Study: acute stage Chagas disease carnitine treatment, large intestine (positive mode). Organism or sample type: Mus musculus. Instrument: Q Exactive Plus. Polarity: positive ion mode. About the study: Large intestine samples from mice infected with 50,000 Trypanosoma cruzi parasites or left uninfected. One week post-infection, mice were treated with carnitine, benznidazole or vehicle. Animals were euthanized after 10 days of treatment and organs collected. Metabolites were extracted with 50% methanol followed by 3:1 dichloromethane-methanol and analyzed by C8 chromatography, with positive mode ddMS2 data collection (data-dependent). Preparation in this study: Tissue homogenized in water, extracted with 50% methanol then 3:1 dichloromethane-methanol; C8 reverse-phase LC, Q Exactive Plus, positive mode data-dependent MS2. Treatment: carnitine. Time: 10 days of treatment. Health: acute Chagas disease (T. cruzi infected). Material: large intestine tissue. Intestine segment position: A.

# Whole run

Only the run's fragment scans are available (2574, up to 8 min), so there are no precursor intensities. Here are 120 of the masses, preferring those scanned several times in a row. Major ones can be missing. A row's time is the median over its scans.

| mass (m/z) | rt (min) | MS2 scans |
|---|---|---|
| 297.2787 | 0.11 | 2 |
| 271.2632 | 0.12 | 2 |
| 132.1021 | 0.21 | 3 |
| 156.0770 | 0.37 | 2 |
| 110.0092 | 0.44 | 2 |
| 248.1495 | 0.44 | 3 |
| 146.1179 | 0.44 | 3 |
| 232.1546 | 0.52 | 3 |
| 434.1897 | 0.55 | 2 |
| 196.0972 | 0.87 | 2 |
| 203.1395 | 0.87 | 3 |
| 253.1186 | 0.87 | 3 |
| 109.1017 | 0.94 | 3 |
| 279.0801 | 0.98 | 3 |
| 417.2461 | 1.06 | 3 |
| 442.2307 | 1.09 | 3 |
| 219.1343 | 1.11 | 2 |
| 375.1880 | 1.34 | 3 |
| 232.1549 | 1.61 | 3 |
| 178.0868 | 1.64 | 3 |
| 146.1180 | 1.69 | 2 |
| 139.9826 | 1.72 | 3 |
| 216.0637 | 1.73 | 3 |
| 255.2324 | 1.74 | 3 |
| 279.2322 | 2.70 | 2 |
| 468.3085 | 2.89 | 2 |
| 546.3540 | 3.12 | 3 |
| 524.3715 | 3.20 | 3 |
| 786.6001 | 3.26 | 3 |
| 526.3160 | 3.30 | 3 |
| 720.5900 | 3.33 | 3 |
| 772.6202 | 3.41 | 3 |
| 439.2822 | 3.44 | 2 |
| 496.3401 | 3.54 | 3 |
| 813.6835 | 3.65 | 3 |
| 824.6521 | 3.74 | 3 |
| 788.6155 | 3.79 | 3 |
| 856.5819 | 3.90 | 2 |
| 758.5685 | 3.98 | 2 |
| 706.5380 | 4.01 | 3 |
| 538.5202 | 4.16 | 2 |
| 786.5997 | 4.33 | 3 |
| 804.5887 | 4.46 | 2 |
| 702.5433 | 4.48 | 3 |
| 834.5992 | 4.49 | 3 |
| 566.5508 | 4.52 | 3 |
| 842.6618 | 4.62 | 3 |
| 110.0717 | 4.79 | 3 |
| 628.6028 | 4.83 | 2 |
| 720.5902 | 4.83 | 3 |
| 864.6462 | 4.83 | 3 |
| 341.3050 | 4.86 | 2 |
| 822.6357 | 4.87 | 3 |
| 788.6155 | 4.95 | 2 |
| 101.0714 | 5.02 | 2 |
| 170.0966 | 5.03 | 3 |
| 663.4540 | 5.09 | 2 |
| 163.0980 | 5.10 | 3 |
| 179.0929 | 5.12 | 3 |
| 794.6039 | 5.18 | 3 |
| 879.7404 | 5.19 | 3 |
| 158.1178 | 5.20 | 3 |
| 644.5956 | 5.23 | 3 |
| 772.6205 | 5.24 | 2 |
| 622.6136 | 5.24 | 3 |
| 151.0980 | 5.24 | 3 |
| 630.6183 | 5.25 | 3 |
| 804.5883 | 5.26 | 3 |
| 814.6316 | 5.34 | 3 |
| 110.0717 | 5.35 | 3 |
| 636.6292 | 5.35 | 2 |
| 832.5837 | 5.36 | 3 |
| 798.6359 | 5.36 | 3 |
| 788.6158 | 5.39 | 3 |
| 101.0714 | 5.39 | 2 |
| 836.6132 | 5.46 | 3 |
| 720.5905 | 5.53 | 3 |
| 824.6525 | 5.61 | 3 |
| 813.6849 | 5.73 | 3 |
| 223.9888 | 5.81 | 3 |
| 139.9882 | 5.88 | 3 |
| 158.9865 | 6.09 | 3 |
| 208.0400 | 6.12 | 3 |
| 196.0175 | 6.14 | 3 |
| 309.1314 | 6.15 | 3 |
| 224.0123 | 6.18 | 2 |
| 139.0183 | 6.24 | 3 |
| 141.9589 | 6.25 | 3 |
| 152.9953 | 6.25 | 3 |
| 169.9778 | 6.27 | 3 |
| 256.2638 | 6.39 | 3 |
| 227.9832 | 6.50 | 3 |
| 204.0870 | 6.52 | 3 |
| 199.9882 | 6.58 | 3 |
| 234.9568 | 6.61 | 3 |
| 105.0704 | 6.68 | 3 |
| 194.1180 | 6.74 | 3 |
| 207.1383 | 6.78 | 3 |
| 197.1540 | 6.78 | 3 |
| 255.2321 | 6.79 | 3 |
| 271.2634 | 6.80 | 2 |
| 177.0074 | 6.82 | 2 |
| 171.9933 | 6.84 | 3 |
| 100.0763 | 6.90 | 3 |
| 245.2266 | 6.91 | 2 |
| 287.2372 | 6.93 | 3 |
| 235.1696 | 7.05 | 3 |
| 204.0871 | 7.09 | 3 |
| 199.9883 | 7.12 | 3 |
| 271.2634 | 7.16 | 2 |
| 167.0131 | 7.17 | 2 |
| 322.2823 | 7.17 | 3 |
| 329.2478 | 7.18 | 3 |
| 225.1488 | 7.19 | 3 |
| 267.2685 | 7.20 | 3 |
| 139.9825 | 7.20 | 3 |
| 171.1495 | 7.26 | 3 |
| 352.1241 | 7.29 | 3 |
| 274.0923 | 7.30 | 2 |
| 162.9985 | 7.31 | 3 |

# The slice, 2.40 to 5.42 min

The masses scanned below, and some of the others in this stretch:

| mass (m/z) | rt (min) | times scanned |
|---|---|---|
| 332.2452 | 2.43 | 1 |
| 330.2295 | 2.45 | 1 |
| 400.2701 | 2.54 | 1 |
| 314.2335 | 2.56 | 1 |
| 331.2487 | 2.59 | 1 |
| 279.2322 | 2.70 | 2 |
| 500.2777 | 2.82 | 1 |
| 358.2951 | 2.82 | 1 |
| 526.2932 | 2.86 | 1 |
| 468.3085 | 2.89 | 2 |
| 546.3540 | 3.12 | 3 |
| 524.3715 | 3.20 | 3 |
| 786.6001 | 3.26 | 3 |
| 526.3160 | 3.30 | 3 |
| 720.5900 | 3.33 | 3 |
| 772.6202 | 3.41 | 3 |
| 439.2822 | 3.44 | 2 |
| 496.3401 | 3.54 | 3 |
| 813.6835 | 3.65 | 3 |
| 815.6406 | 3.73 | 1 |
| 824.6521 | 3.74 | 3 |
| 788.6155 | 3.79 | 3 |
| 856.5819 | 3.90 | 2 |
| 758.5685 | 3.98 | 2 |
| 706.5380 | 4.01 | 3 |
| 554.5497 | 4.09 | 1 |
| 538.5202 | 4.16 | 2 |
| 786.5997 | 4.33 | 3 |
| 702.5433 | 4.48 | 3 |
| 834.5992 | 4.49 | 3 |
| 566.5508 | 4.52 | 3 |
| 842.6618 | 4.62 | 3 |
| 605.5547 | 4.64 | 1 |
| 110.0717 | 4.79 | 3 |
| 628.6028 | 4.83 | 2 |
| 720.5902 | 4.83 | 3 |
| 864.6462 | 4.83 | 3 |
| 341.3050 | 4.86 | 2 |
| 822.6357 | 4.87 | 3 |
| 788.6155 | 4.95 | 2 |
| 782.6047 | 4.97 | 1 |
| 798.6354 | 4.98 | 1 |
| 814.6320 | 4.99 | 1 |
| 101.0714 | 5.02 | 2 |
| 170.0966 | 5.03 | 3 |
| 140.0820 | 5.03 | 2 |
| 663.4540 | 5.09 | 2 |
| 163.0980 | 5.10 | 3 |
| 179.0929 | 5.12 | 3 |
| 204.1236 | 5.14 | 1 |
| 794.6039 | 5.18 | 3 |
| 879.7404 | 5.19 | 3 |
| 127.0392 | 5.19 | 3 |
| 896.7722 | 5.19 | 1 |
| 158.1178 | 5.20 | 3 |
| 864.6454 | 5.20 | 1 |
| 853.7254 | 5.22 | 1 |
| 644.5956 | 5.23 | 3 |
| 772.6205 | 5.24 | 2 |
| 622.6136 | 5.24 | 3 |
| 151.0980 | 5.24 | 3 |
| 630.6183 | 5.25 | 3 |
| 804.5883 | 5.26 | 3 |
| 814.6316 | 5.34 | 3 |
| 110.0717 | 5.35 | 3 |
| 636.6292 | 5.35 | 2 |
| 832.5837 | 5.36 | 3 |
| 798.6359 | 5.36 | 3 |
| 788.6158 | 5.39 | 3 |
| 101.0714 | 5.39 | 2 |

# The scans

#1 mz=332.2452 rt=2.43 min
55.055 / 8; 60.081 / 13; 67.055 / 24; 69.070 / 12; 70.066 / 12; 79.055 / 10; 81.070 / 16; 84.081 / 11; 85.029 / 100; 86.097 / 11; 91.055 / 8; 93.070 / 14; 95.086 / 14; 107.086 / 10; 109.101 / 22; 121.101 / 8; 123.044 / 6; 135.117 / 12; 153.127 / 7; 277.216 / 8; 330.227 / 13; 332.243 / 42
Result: Lipid: CAR 10:0;O (C17H33NO5, [M+H]+). The places of the oxygens and of any double bond are not determined.
Assigned peaks: 332.243 = C17H34NO5+ precursor; 153.127 = C10H17O+ (C7H17NO4 lost); 135.117 = C10H15+; 123.044 = C7H7O2+; 121.101 = C9H13+; 109.101 = C8H13+; 107.086 = C8H11+; 95.086 = C7H11+; 93.070 = C7H9+; 91.055 = C7H7+; 86.097 = C5H12N+; 85.029 = C4H5O2+; 84.081 = C5H10N+; 81.070 = C6H9+; 79.055 = C6H7+; 70.066 = C4H8N+; 69.070 = C5H9+; 67.055 = C5H7+; 60.081 = C3H10N+; 55.055 = C4H7+

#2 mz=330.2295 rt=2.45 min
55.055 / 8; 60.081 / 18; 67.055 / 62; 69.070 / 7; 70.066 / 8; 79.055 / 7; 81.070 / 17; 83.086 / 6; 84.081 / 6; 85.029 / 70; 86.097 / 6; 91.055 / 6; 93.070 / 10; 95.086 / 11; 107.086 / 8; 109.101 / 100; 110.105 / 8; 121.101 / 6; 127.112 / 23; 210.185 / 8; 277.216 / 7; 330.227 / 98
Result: Level 3: CAR 10:1;O | C17H31NO5 | [M+H]+. The places of the oxygens and of any double bond are not determined.
Assigned peaks: 330.227 = C17H32NO5+ precursor; 210.185 = C13H24NO+ (C4H8O4 lost); 127.112 = C8H15O+; 121.101 = C9H13+; 109.101 = C8H13+; 107.086 = C8H11+; 95.086 = C7H11+; 93.070 = C7H9+; 91.055 = C7H7+; 86.097 = C5H12N+; 85.029 = C4H5O2+; 84.081 = C5H10N+; 83.086 = C6H11+; 81.070 = C6H9+; 79.055 = C6H7+; 70.066 = C4H8N+; 69.070 = C5H9+; 67.055 = C5H7+; 60.081 = C3H10N+; 55.055 = C4H7+

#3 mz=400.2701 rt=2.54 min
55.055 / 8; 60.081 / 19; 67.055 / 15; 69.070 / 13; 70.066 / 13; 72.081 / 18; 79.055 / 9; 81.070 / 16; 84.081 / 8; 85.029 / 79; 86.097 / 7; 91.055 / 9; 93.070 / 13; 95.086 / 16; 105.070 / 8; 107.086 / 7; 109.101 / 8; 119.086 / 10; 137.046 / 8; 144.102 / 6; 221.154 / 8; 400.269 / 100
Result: Lipid: CAR 14:2;O2 (C21H37NO6, [M+H]+). The places of the oxygens and of any double bond are not determined.
Assigned peaks: 400.269 = C21H38NO6+ precursor; 221.154 = C14H21O2+ (C7H17NO4 lost); 144.102 = C7H14NO2+; 119.086 = C9H11+; 109.101 = C8H13+; 107.086 = C8H11+; 105.070 = C8H9+; 95.086 = C7H11+; 93.070 = C7H9+; 91.055 = C7H7+; 86.097 = C5H12N+; 85.029 = C4H5O2+; 84.081 = C5H10N+; 81.070 = C6H9+; 79.055 = C6H7+; 72.081 = C4H10N+; 70.066 = C4H8N+; 69.070 = C5H9+; 67.055 = C5H7+; 60.081 = C3H10N+; 55.055 = C4H7+

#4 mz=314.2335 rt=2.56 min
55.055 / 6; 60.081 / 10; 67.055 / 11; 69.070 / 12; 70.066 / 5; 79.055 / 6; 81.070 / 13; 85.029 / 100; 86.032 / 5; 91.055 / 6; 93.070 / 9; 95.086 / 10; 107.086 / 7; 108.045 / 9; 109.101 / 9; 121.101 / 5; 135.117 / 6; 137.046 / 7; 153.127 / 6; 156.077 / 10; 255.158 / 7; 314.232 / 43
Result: [M+H]+ of CAR 10:1, C17H31NO4 (rule-based lipid annotation). The chain is known only by its carbons and double bonds.
Assigned peaks: 314.232 = C17H32NO4+ precursor; 153.127 = C10H17O+ (C7H15NO3 lost); 135.117 = C10H15+ (C7H17NO4 lost); 121.101 = C9H13+ (C8H19NO4 lost); 109.101 = C8H13+; 108.045 = C6H6NO+; 107.086 = C8H11+; 95.086 = C7H11+; 93.070 = C7H9+; 91.055 = C7H7+; 85.029 = C4H5O2+; 81.070 = C6H9+; 79.055 = C6H7+; 70.066 = C4H8N+; 69.070 = C5H9+; 67.055 = C5H7+; 60.081 = C3H10N+; 55.055 = C4H7+

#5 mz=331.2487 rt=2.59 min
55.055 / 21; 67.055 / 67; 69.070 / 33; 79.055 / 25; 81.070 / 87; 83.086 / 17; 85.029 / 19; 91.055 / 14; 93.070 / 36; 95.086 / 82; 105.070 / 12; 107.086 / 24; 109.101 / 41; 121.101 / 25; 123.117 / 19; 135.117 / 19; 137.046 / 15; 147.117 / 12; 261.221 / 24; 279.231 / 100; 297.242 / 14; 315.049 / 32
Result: C18H35O5+; most likely C18H34O5 as [M+H]+. No structure assigned. Confidence 0.90.
Possible structures for C18H34O5 [M+H]+ (probability): 9-hydroxy-9-(4-hydroxy-5-pentyloxolan-2-yl)nonanoic acid, CCCCCC1OC(C(O)CCCCCCCC(=O)O)CC1O, p=6%; something else, p=94%
Assigned peaks: 147.117 = C11H15+; 137.046 = C4H9O5+ (C14H26 lost); 135.117 = C10H15+; 123.117 = C9H15+; 121.101 = C9H13+; 109.101 = C8H13+; 107.086 = C8H11+; 105.070 = C8H9+; 95.086 = C7H11+; 93.070 = C7H9+; 91.055 = C7H7+; 85.029 = C4H5O2+; 83.086 = C6H11+; 81.070 = C6H9+; 79.055 = C6H7+; 69.070 = C5H9+; 67.055 = C5H7+; 55.055 = C4H7+

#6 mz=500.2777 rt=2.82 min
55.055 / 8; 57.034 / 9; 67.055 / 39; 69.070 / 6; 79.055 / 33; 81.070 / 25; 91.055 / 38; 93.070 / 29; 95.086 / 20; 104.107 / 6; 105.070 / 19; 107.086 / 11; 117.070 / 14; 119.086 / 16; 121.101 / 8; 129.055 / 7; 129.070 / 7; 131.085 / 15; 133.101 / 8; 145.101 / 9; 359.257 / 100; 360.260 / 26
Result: [M+H]+ of LPE 20:5, C25H42NO7P (rule-based lipid annotation).
Assigned peaks: 359.257 = C23H35O3+ (C2H8NO4P lost); 145.101 = C11H13+; 133.101 = C10H13+; 131.085 = C10H11+; 129.070 = C10H9+; 129.055 = C6H9O3+; 121.101 = C9H13+; 119.086 = C9H11+; 117.070 = C9H9+; 107.086 = C8H11+; 105.070 = C8H9+; 95.086 = C7H11+; 93.070 = C7H9+; 91.055 = C7H7+; 81.070 = C6H9+; 79.055 = C6H7+; 69.070 = C5H9+; 67.055 = C5H7+; 57.034 = C3H5O+; 55.055 = C4H7+

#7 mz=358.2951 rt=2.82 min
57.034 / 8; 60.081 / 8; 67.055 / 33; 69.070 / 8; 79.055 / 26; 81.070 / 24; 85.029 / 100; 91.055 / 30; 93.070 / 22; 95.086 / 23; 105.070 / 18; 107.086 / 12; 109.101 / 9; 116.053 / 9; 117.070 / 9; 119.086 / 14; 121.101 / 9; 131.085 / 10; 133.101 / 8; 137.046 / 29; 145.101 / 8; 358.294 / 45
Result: CAR 13:0, C20H39NO4, [M+H]+; acylcarnitine by its class-specific fragments.
Assigned peaks: 358.294 = C20H40NO4+ precursor; 145.101 = C11H13+; 133.101 = C10H13+; 131.085 = C10H11+; 121.101 = C9H13+; 119.086 = C9H11+; 117.070 = C9H9+; 109.101 = C8H13+; 107.086 = C8H11+; 105.070 = C8H9+; 95.086 = C7H11+; 93.070 = C7H9+; 91.055 = C7H7+; 85.029 = C4H5O2+; 81.070 = C6H9+; 79.055 = C6H7+; 69.070 = C5H9+; 67.055 = C5H7+; 60.081 = C3H10N+; 57.034 = C3H5O+

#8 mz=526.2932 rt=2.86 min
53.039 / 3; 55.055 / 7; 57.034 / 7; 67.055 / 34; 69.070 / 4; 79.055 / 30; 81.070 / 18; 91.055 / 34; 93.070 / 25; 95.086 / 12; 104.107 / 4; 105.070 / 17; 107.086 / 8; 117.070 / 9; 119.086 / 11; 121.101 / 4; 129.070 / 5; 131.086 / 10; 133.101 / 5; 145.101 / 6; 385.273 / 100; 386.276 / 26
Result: Level 3: LPE 22:6 | C27H44NO7P | [M+H]+. The chain is known only by its carbons and double bonds.
Assigned peaks: 145.101 = C11H13+; 133.101 = C10H13+; 131.086 = C10H11+; 129.070 = C10H9+; 121.101 = C9H13+; 119.086 = C9H11+; 117.070 = C9H9+; 107.086 = C8H11+; 105.070 = C8H9+; 95.086 = C7H11+; 93.070 = C7H9+; 91.055 = C7H7+; 81.070 = C6H9+; 79.055 = C6H7+; 69.070 = C5H9+; 67.055 = C5H7+; 57.034 = C3H5O+; 55.055 = C4H7+

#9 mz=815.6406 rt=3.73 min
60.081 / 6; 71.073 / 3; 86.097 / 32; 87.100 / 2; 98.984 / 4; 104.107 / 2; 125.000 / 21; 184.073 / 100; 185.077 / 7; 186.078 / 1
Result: A weak lead: PC 38:2, C46H88NO8P, [M+H]+. The selected precursor is its M+1 isotope peak. Confidence 0.52.

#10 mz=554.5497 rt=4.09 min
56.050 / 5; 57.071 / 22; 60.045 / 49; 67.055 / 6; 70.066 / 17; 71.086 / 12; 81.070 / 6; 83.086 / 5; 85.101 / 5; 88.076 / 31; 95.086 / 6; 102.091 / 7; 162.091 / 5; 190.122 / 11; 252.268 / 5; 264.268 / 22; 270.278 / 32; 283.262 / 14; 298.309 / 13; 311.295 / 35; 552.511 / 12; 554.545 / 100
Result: Low-mass fragments fit 95.086 C7H11+, 88.076 C4H10NO+, 85.101 C6H13+, 83.086 C6H11+, 81.070 C6H9+, 71.086 C5H11+, 70.066 C4H8N+, 67.055 C5H7+, 60.045 C2H6NO+, 57.071 C4H9+, 56.050 C3H6N+. Formula: undetermined. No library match.

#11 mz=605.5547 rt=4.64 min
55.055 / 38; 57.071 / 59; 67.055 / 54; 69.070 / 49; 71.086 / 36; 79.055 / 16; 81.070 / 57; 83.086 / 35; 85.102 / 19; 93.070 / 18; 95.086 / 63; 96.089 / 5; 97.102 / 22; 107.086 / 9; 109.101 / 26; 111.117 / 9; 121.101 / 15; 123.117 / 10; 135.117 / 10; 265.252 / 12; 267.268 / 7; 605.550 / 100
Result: C39H73O4+; most likely C39H74O5 as [M+H-H2O]+. No structure assigned. Confidence 0.95. Likely class: Glycerolipids.
Assigned peaks: 605.550 = C39H73O4+ precursor; 267.268 = C18H35O+; 265.252 = C18H33O+; 135.117 = C10H15+; 123.117 = C9H15+; 121.101 = C9H13+; 111.117 = C8H15+; 109.101 = C8H13+; 107.086 = C8H11+; 97.102 = C7H13+; 95.086 = C7H11+; 93.070 = C7H9+; 85.102 = C6H13+; 83.086 = C6H11+; 81.070 = C6H9+; 79.055 = C6H7+; 71.086 = C5H11+; 69.070 = C5H9+; 67.055 = C5H7+; 57.071 = C4H9+; 55.055 = C4H7+

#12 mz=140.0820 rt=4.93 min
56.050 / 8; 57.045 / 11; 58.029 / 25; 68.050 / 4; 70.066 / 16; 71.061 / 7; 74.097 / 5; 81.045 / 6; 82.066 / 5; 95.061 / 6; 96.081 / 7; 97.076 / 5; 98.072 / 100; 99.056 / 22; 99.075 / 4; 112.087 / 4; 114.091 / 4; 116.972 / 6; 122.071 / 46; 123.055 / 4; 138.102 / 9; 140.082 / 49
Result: C6H10N3O+; most likely C6H9N3O as [M+H]+. No structure assigned. Confidence 0.85.
Assigned peaks: 140.082 = C6H10N3O+ precursor; 122.071 = C6H8N3+ (H2O lost); 99.056 = C4H7N2O+ (C2H3N lost); 98.072 = C4H8N3+ (C2H2O lost); 97.076 = C5H9N2+ (HNCO lost); 95.061 = C5H7N2+ (CH3NO lost); 82.066 = C5H8N+ (CH2N2O lost); 81.045 = C4H5N2+ (C2H5NO lost); 71.061 = C3H7N2+ (C3H3NO lost); 70.066 = C4H8N+ (C2H2N2O lost); 68.050 = C4H6N+ (C2H4N2O lost); 58.029 = C2H4NO+ (C4H6N2 lost); 57.045 = C2H5N2+ (C4H5NO lost); 56.050 = C3H6N+ (C3H4N2O lost)

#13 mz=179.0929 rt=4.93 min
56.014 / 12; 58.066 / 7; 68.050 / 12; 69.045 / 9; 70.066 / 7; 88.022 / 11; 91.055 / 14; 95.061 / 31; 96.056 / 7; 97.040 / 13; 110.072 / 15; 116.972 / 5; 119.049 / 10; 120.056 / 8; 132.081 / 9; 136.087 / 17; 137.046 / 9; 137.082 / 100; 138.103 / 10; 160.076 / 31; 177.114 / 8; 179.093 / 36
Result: The ion is C8H11N4O+. Confidence 0.91.
Assigned peaks: 179.093 = C8H11N4O+ precursor; 160.076 = C8H8N4+•; 137.082 = C6H9N4+ (C2H2O lost); 137.046 = C5H5N4O+ (C3H6 lost); 136.087 = C7H10N3+ (HNCO lost); 120.056 = C6H6N3+ (C2H5NO lost); 110.072 = C5H8N3+ (C3H3NO lost); 97.040 = C4H5N2O+ (C4H6N2 lost); 96.056 = C4H6N3+ (C4H5NO lost); 95.061 = C5H7N2+ (C3H4N2O lost); 70.066 = C4H8N+ (C4H3N3O lost); 69.045 = C3H5N2+ (C5H6N2O lost); 68.050 = C4H6N+ (C4H5N3O lost); 58.066 = C3H8N+ (C5H3N3O lost); 56.014 = C2H2NO+ (C6H9N3 lost)

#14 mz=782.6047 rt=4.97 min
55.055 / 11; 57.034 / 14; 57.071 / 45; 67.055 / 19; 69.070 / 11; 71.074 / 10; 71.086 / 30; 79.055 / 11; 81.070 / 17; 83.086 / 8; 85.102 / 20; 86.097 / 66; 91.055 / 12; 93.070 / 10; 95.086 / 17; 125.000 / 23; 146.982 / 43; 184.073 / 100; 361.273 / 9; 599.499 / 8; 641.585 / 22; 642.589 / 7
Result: Best ion formula, uncertain: C45H85NO7P+. Another ion of the same compound would help confirm this. Confidence 0.81.
Assigned peaks: 641.585 = C43H77O3+ (C2H8NO4P lost); 361.273 = C23H37O3+; 184.073 = C5H15NO4P+; 125.000 = C2H6O4P+; 95.086 = C7H11+; 93.070 = C7H9+; 91.055 = C7H7+; 86.097 = C5H12N+; 85.102 = C6H13+; 83.086 = C6H11+; 81.070 = C6H9+; 79.055 = C6H7+; 71.086 = C5H11+; 69.070 = C5H9+; 67.055 = C5H7+; 57.071 = C4H9+; 57.034 = C3H5O+; 55.055 = C4H7+

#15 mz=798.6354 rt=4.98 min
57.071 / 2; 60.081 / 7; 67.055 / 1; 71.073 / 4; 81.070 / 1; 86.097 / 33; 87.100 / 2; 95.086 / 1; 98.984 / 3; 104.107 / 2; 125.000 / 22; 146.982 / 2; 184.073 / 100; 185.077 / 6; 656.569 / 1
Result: [M+H]+ of PC O-38:3, C46H88NO7P (rule-based lipid annotation).
Assigned peaks: 184.073 = C5H15NO4P+; 125.000 = C2H6O4P+; 86.097 = C5H12N+; 60.081 = C3H10N+

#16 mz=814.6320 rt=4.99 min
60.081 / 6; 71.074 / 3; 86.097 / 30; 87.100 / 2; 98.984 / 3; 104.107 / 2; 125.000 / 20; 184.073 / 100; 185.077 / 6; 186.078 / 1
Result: Level 3: PC 38:2 | C46H88NO8P | [M+H]+. Sum composition; the individual chains are not resolved.
Assigned peaks: 184.073 = C5H15NO4P+; 125.000 = C2H6O4P+; 86.097 = C5H12N+; 60.081 = C3H10N+

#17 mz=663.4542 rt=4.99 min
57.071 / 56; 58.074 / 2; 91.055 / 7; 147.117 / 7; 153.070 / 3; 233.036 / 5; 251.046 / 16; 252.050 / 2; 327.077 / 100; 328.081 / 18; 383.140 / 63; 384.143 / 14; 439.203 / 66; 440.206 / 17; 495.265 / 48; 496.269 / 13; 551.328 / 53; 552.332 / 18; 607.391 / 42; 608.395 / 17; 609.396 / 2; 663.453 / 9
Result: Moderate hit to Tris(2,4-di-tert-butylphenyl)phosphate, CC(C)(C)c1ccc(OP(=O)(Oc2ccc(C(C)(C)C)cc2C(C)(C)C)Oc2ccc(C(C)(C)C)cc2C(C)(C)C)c(C(C)(C)C)c1; C42H63O4P as [M+H]+. The formula is firmer than the structure. Class: Organic phosphoric acids and derivatives.
Assigned peaks: 663.453 = C42H64O4P+ precursor; 607.391 = C38H56O4P+ (C4H8 lost); 551.328 = C34H48O4P+ (C8H16 lost); 495.265 = C30H40O4P+ (C12H24 lost); 439.203 = C26H32O4P+; 383.140 = C22H24O4P+; 327.077 = C18H16O4P+

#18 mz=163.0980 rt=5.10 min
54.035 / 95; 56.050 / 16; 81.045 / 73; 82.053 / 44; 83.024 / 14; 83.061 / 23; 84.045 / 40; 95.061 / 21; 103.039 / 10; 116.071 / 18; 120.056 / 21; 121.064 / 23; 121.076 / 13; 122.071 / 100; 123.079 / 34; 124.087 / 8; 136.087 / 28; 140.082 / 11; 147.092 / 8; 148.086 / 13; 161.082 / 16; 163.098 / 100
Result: The ion is C8H11N4+. Confidence 1.00.
Assigned peaks: 163.098 = C8H11N4+ precursor; 136.087 = C7H10N3+ (HCN lost); 124.087 = C6H10N3+ (C2HN lost); 123.079 = C6H9N3+•; 122.071 = C6H8N3+ (C2H3N lost); 121.076 = C7H9N2+ (CH2N2 lost); 121.064 = C6H7N3+•; 120.056 = C6H6N3+ (C2H5N lost); 95.061 = C5H7N2+ (C3H4N2 lost); 83.061 = C4H7N2+ (C4H4N2 lost); 81.045 = C4H5N2+ (C4H6N2 lost); 56.050 = C3H6N+ (C5H5N3 lost); 54.035 = C3H4N+ (C5H7N3 lost)

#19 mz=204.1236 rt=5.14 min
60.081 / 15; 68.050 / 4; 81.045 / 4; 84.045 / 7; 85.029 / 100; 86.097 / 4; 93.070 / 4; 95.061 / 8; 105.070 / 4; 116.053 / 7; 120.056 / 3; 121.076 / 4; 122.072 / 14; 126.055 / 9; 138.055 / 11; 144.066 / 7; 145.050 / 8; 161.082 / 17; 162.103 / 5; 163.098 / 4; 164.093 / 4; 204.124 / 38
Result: The ion is C9H18NO4+. Confidence 1.00.
Assigned peaks: 204.124 = C9H18NO4+ precursor; 164.093 = C6H14NO4+ (C3H4 lost); 161.082 = C7H13O4+ (C2H5N lost); 145.050 = C6H9O4+ (C3H9N lost); 144.066 = C6H10NO3+ (C3H8O lost); 138.055 = C7H8NO2+; 126.055 = C6H8NO2+; 105.070 = C8H9+; 86.097 = C5H12N+ (C4H6O4 lost); 85.029 = C4H5O2+ (C5H13NO2 lost); 84.045 = C4H6NO+ (C5H12O3 lost); 60.081 = C3H10N+ (C6H8O4 lost)

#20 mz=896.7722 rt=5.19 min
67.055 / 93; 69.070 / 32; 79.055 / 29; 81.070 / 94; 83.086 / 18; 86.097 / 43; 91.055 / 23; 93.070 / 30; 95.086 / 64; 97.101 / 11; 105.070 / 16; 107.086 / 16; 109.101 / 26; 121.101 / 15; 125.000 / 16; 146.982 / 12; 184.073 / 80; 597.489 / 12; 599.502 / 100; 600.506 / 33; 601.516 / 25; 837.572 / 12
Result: Precursor ion composition C57H102NO6+; no structure assigned.
Assigned peaks: 599.502 = C39H67O4+; 597.489 = C39H65O4+; 121.101 = C9H13+; 109.101 = C8H13+; 107.086 = C8H11+; 105.070 = C8H9+; 97.101 = C7H13+; 95.086 = C7H11+; 93.070 = C7H9+; 91.055 = C7H7+; 86.097 = C5H12N+; 83.086 = C6H11+; 81.070 = C6H9+; 79.055 = C6H7+; 69.070 = C5H9+; 67.055 = C5H7+

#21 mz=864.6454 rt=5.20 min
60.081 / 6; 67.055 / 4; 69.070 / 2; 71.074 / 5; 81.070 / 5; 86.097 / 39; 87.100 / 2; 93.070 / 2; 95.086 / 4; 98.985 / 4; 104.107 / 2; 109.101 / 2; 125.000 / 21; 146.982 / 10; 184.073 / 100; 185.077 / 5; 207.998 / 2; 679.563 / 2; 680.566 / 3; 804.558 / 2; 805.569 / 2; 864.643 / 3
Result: C50H91NO8P+; most likely C50H90NO8P as [M+H]+. No structure assigned. Confidence 0.98.
Assigned peaks: 864.643 = C50H91NO8P+ precursor; 184.073 = C5H15NO4P+; 125.000 = C2H6O4P+; 98.985 = H4O4P+; 86.097 = C5H12N+; 81.070 = C6H9+; 60.081 = C3H10N+

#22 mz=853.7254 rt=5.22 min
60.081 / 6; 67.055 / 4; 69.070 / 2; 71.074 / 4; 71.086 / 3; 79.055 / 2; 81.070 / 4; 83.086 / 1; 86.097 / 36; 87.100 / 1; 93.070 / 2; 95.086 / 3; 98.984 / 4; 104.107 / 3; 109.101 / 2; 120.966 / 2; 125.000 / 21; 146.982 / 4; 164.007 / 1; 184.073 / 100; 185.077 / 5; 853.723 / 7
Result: Low-mass fragments fit 86.097 C5H12N+, 60.081 C3H10N+. Formula: undetermined. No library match.

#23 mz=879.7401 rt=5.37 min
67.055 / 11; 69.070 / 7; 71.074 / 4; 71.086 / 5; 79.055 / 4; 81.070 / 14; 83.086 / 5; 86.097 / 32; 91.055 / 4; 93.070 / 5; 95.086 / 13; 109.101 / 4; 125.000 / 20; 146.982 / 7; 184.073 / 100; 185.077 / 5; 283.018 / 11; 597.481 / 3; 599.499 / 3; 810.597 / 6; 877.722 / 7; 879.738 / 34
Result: Low-mass fragments fit 95.086 C7H11+, 86.097 C5H12N+, 83.086 C6H11+, 81.070 C6H9+, 69.070 C5H9+, 67.055 C5H7+. Formula: undetermined. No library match.

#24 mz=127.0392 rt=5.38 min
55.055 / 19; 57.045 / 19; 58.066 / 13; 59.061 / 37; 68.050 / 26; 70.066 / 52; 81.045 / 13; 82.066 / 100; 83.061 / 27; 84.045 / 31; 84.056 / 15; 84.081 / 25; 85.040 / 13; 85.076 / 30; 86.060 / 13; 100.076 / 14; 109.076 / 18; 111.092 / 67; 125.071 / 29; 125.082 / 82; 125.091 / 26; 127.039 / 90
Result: Low-mass fragments fit 85.040 C3H5N2O+, 81.045 C4H5N2+, 57.045 C2H5N2+, 55.055 C4H7+. Formula: undetermined. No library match.

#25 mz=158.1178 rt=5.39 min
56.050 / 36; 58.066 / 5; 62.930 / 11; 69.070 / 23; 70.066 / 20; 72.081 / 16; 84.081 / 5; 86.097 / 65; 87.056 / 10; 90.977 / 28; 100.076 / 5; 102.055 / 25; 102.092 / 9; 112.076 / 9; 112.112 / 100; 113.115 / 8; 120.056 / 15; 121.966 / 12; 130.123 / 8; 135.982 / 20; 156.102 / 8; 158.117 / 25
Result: C8H16NO2+; most likely C8H15NO2 as [M+H]+. No structure assigned. Confidence 0.84.
Possible structures for C8H15NO2 [M+H]+ (probability): 2-(ethenylamino)-4-methylpentanoic acid, C=CNC(CC(C)C)C(=O)O, p=12%; 2-methyl-4-(2-methylpropyl)-1,3-oxazolidin-5-one, CC(C)CC1NC(C)OC1=O, p=4%; something else, p=84%
Assigned peaks: 158.117 = C8H16NO2+ precursor; 130.123 = C7H16NO+ (CO lost); 112.112 = C7H14N+ (CH2O2 lost); 112.076 = C6H10NO+ (C2H6O lost); 102.092 = C5H12NO+ (C3H4O lost); 102.055 = C4H8NO2+ (C4H8 lost); 100.076 = C5H10NO+ (C3H6O lost); 86.097 = C5H12N+ (C3H4O2 lost); 84.081 = C5H10N+ (C3H6O2 lost); 72.081 = C4H10N+ (C4H6O2 lost); 70.066 = C4H8N+ (C4H8O2 lost); 69.070 = C5H9+ (C3H7NO2 lost); 58.066 = C3H8N+ (C5H8O2 lost); 56.050 = C3H6N+ (C5H10O2 lost)

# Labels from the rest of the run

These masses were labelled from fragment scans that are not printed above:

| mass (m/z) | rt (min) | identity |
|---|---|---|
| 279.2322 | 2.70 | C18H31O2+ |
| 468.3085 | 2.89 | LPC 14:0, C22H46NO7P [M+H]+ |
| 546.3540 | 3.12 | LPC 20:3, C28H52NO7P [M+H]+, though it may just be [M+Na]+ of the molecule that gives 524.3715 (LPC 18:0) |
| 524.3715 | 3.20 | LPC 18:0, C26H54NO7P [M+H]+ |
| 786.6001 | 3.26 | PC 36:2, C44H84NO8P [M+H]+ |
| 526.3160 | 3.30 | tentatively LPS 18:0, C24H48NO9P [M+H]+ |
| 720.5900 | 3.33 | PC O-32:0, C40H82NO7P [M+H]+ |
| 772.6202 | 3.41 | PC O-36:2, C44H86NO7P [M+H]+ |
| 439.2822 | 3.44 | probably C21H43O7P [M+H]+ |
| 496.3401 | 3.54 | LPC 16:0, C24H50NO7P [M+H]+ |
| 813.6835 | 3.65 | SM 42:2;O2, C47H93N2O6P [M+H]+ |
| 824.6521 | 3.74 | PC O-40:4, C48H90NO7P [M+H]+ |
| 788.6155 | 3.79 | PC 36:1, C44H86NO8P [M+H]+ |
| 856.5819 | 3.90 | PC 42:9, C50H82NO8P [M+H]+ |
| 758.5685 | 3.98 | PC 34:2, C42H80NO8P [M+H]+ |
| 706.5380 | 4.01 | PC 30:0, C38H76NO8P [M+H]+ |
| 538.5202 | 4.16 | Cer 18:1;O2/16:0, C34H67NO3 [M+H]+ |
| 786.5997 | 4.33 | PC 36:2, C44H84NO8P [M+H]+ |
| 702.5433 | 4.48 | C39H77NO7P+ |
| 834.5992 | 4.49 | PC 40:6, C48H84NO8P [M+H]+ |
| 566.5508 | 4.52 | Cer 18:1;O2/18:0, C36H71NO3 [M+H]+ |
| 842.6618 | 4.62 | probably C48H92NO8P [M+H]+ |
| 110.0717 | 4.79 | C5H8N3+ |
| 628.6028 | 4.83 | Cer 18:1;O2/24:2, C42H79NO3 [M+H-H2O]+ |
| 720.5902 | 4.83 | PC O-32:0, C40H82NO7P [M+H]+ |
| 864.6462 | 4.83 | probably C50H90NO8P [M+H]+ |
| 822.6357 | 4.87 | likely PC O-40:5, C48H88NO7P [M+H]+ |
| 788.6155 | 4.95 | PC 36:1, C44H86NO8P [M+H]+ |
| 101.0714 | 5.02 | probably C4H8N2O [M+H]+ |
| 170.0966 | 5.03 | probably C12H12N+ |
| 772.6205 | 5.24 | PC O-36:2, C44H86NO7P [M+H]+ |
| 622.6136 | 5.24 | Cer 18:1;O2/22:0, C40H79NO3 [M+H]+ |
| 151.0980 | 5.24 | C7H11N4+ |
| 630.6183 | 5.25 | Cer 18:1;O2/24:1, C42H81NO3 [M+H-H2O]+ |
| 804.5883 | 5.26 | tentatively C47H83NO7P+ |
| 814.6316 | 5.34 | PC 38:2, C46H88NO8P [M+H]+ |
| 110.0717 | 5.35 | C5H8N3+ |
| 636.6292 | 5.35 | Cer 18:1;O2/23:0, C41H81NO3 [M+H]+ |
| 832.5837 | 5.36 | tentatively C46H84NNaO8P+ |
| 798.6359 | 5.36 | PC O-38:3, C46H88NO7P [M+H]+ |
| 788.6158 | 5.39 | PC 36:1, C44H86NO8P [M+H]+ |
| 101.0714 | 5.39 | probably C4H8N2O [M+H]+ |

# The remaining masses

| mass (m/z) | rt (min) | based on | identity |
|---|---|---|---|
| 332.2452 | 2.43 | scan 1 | CAR 10:0;O, C17H33NO5 [M+H]+ |
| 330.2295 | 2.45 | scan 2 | CAR 10:1;O, C17H31NO5 [M+H]+ |
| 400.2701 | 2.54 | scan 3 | CAR 14:2;O2, C21H37NO6 [M+H]+ |
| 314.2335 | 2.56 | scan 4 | CAR 10:1, C17H31NO4 [M+H]+ |
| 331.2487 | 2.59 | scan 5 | probably C18H34O5 [M+H]+ |
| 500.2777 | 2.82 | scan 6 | LPE 20:5, C25H42NO7P [M+H]+ |
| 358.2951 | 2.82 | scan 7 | CAR 13:0, C20H39NO4 [M+H]+ |
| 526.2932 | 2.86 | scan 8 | LPE 22:6, C27H44NO7P [M+H]+ |
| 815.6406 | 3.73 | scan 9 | perhaps an isotope peak of C46H89NO8P+ |
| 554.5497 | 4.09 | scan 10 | no label |
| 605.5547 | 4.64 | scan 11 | probably C39H74O5 [M+H-H2O]+ |
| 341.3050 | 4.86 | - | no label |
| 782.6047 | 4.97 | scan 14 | tentatively C45H85NO7P+ |
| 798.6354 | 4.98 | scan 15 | PC O-38:3, C46H88NO7P [M+H]+ |
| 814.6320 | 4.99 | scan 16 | PC 38:2, C46H88NO8P [M+H]+ |
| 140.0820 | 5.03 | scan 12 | probably C6H9N3O [M+H]+ |
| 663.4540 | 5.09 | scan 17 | tentatively Tris(2,4-di-tert-butylphenyl)phosphate or an isomer, C42H63O4P [M+H]+, usually a lab contaminant |
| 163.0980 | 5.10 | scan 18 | C8H11N4+ |
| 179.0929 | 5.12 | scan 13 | C8H11N4O+ |
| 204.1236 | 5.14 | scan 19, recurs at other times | C9H18NO4+ (perhaps background, or a peak's tail) |
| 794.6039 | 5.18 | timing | probably [M+Na]+ of the molecule that gives 772.6205 (PC O-36:2) |
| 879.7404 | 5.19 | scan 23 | no label |
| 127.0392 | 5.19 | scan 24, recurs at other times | no label (perhaps background, or a peak's tail) |
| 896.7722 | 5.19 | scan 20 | C57H102NO6+ |
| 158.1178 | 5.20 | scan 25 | probably C8H15NO2 [M+H]+ |
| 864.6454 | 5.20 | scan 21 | probably C50H90NO8P [M+H]+ |
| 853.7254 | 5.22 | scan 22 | no label |
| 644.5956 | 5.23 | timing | probably [M+Na]+ of the molecule that gives 622.6136 (Cer 18:1;O2/22:0) |

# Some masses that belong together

- At 5.24 min, 2 masses probably come from one molecule, PC O-36:2 (C44H86NO7P): 772.6205 [M+H]+ and 794.6039 [M+Na]+.
- At 5.24 min, 2 masses probably come from one molecule, Cer 18:1;O2/22:0 (C40H79NO3): 622.6136 [M+H]+ and 644.5956 [M+Na]+.